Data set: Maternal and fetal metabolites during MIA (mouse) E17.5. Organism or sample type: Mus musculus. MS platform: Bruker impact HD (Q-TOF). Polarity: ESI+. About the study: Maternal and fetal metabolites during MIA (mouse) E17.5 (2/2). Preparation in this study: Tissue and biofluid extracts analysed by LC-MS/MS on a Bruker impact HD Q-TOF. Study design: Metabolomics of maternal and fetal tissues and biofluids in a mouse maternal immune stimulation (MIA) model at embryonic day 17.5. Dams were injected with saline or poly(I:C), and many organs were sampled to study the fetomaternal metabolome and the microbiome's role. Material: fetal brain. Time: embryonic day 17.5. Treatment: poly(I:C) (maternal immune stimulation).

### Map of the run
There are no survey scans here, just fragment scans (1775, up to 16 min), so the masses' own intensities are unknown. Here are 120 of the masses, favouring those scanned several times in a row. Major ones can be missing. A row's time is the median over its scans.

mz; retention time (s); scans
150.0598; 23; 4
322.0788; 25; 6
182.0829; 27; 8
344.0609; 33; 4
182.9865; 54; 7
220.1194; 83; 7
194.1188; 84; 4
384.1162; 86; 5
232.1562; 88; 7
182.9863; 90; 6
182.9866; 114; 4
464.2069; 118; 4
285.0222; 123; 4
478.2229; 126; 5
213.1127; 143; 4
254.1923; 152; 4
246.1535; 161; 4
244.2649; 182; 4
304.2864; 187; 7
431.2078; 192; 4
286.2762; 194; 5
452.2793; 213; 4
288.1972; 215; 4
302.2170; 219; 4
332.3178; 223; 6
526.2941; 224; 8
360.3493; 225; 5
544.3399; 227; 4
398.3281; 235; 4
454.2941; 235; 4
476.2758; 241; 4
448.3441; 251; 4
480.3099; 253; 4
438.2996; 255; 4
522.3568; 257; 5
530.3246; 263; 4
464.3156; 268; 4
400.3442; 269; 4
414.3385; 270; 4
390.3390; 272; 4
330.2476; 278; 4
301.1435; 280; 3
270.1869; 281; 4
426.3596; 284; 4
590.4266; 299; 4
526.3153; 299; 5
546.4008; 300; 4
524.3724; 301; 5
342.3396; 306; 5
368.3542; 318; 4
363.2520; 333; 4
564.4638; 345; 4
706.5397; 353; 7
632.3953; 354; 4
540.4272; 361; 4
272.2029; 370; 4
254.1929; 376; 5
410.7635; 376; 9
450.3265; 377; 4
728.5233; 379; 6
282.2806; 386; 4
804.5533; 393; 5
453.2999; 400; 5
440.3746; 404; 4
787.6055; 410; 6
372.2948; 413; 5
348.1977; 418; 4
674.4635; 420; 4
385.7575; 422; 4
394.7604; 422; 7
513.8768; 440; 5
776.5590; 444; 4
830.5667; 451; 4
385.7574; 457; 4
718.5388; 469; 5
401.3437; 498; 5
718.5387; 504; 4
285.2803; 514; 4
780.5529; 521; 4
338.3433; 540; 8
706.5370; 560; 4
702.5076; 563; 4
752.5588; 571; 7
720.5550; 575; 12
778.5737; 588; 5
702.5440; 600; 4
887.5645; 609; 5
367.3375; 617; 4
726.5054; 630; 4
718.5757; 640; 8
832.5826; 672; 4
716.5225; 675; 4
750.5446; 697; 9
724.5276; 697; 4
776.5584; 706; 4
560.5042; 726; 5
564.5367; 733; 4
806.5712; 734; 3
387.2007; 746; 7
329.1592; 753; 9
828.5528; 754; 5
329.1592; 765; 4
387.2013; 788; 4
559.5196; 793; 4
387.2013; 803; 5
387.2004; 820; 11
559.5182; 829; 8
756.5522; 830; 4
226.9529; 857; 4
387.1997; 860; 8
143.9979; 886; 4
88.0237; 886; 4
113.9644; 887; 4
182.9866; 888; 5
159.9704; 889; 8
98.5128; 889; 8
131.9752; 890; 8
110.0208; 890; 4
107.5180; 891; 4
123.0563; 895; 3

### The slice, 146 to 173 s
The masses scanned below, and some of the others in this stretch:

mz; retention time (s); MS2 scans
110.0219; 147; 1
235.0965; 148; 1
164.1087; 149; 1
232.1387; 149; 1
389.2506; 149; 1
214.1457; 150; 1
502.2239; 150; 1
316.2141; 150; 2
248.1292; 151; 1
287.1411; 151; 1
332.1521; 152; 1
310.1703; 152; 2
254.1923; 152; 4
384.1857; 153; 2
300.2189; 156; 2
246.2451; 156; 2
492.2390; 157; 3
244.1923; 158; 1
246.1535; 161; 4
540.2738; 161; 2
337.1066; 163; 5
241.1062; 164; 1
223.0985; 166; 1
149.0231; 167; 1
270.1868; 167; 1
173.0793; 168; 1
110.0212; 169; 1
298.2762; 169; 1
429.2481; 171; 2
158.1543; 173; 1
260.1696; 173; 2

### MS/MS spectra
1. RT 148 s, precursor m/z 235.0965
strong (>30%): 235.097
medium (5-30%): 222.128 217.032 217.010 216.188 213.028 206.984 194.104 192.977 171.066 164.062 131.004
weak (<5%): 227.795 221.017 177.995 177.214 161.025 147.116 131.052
Ion formula probably C11H16NaO4+. This ion alone may not settle the call.

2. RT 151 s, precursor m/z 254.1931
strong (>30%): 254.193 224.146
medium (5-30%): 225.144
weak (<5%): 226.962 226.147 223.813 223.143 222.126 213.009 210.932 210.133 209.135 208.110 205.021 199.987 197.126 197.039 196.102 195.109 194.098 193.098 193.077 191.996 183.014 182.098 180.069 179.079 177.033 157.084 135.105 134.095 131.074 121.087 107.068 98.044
The ion is C18H24N+. This scan alone may not settle the call. (p = 0.97).
Peaks:
254.193 = precursor
224.146 = C16H18N+
209.135 = C16H17+
134.095 = C9H12N+

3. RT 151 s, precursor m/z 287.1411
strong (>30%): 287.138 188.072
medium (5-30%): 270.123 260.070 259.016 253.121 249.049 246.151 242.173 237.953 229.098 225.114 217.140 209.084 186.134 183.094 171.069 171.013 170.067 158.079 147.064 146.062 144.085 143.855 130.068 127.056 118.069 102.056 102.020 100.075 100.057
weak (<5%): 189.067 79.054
Ion formula probably C16H19N2O3+.

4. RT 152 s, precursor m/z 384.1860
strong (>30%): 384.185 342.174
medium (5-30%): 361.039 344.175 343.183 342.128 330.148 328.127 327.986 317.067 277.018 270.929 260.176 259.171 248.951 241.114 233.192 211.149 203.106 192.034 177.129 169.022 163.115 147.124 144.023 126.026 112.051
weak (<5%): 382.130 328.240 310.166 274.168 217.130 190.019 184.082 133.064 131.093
Neutral losses: C2H2O to 342.174. Formula candidates: C19H30NO5S+, score 0.19.

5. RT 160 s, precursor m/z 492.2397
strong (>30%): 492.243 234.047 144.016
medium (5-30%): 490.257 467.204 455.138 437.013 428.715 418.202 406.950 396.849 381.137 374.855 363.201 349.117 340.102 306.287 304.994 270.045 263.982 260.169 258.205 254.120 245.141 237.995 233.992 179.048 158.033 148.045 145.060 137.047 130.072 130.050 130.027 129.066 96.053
C21H38N3O8S+; most likely C21H37N3O8S as [M+H]+. No structure assigned. (p = 0.88). Likely class: Carboxylic acids and derivatives. This scan alone may not settle the call.
Peaks:
492.243 = precursor
418.202 = C18H32N3O6S+
363.201 = C17H31O8+
270.045 = C11H12NO5S+
263.982 = C7H6NO8S+
260.169 = C13H26NO2S+
258.205 = C14H28NO3+
245.141 = C12H21O5+
148.045 = C5H10NO2S+
145.060 = C5H9N2O3+
137.047 = C4H9O5+
130.050 = C5H8NO3+
129.066 = C5H9N2O2+

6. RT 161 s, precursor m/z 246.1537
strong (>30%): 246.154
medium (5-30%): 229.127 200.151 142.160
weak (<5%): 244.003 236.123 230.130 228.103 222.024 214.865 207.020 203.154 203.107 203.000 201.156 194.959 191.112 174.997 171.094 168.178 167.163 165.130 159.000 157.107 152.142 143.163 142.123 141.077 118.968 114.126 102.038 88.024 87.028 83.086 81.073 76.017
C12H24NO2S+; most likely C12H23NO2S as [M+H]+. No structure assigned. This scan alone may not settle the call. (p = 0.70).
Peaks:
246.154 = precursor
229.127 = C12H21O2S+
191.112 = C9H19O2S+
165.130 = C11H17O+
157.107 = C9H17S+
142.160 = C9H20N+
142.123 = C8H16NO+
114.126 = C7H16N+
102.038 = C4H8NS+
88.024 = C3H6NS+
87.028 = C4H7S+
83.086 = C6H11+

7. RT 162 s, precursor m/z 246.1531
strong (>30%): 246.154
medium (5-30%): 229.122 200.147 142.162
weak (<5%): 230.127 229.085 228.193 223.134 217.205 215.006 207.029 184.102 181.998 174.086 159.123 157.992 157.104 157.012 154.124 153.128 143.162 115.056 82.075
Ion formula probably C12H24NO2S+. This scan alone may not settle the call.

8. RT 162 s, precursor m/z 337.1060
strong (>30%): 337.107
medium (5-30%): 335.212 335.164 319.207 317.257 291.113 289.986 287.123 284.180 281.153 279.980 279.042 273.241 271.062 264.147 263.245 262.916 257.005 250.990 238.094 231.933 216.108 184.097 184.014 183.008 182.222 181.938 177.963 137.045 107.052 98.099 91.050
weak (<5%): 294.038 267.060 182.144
The ion is C18H18NaO5+. This ion alone may not settle the call. Much of the strong signal is not assigned to this ion.

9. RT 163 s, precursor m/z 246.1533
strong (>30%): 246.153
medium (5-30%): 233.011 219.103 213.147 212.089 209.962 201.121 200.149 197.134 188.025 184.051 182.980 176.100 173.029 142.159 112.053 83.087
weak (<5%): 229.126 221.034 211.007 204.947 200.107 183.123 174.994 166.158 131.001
Ion formula probably C12H24NO2S+. This scan alone may not settle the call.

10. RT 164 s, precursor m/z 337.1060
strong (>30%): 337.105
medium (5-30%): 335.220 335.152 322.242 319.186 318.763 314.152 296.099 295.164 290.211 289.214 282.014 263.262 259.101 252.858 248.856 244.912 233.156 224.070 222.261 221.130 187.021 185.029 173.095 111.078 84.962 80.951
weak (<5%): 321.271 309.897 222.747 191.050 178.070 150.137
The ion is C18H18NaO5+. This ion alone may not settle the call.

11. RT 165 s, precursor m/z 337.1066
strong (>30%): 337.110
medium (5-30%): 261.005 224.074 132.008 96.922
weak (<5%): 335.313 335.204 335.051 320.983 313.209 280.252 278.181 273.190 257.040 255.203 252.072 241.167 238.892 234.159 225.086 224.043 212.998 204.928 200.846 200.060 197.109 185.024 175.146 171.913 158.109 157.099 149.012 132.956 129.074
The ion is C18H18NaO5+. This ion alone may not settle the call.

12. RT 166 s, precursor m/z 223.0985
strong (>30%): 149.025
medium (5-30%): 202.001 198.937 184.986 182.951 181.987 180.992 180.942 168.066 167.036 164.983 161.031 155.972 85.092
C12H15O4+; most likely C12H14O4 as [M+H]+. No structure assigned. (p = 0.79). Likely class: Benzene and substituted derivatives. This scan alone may not settle the call.
Peaks:
167.036 = C8H7O4+
149.025 = C8H5O3+

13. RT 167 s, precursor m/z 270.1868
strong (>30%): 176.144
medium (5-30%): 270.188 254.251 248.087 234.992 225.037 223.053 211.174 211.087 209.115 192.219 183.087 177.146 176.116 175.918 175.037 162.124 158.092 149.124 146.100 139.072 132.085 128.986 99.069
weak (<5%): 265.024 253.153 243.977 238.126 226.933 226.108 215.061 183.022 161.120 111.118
C18H24NO+; most likely C18H23NO as [M+H]+. No structure assigned. This scan alone may not settle the call. (p = 0.76).
Peaks:
270.188 = precursor
176.144 = C12H18N+

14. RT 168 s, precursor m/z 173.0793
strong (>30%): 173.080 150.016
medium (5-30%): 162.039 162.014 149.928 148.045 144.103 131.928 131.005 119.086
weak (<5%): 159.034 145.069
Ion formula probably C6H14NaO4+. This ion alone may not settle the call.

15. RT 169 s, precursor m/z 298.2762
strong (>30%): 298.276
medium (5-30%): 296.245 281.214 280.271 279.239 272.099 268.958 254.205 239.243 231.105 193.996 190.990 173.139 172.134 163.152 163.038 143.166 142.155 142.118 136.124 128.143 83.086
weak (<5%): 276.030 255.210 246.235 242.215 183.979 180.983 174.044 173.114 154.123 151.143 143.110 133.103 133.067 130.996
Ion formula probably C18H36NO2+.

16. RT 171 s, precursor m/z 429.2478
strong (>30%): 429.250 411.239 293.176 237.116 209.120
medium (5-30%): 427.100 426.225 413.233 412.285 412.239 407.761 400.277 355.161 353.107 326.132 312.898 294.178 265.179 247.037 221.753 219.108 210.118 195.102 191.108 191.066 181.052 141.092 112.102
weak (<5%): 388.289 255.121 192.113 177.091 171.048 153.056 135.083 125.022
C22H37O8+; most likely C22H36O8 as [M+H]+. No structure assigned. (p = 0.87).
Peaks:
429.250 = precursor
411.239 = C22H35O7+
293.176 = C17H25O4+
265.179 = C16H25O3+
255.121 = C13H19O5+
237.116 = C13H17O4+
209.120 = C12H17O3+
195.102 = C11H15O3+
191.108 = C12H15O2+
181.052 = C9H9O4+
177.091 = C11H13O2+
153.056 = C8H9O3+
141.092 = C8H13O2+
125.022 = C6H5O3+

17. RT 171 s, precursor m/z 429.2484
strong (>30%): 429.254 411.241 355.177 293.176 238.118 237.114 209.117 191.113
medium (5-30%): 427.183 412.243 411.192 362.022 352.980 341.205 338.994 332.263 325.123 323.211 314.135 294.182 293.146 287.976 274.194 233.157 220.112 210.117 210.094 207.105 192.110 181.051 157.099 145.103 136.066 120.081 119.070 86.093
C22H37O8+; most likely C22H36O8 as [M+H]+. No structure assigned. This scan alone may not settle the call. (p = 0.86).
Peaks:
429.254 = precursor
411.241 = C22H35O7+
355.177 = C18H27O7+
323.211 = C15H31O7+
293.176 = C17H25O4+
237.114 = C13H17O4+
233.157 = C15H21O2+
209.117 = C12H17O3+
207.105 = C12H15O3+
181.051 = C9H9O4+
145.103 = C11H13+
119.070 = C5H11O3+

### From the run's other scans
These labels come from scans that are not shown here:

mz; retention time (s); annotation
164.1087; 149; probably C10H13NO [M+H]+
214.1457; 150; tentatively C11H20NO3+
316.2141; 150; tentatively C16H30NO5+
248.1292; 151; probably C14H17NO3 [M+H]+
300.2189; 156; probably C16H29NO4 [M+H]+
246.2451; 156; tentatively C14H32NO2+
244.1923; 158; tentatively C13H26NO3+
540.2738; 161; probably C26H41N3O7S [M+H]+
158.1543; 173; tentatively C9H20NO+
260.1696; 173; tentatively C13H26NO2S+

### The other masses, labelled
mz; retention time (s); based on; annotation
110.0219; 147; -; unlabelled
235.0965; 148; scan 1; tentatively C11H16NaO4+
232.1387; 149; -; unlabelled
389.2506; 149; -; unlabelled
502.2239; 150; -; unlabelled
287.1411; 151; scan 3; tentatively C16H19N2O3+
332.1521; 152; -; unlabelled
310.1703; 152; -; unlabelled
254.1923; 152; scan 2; probably C18H24N+
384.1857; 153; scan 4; unlabelled
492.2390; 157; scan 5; probably C21H37N3O8S [M+H]+
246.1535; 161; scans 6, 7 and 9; probably C12H23NO2S [M+H]+
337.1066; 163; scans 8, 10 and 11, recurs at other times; probably C18H18NaO5+ (the spectrum may be mixed) (perhaps background, or a peak's tail)
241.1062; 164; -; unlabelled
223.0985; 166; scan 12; probably C12H14O4 [M+H]+
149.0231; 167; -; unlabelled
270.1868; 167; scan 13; probably C18H23NO [M+H]+
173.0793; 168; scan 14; tentatively C6H14NaO4+
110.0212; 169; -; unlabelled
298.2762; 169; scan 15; tentatively C18H36NO2+
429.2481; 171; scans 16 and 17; probably C22H36O8 [M+H]+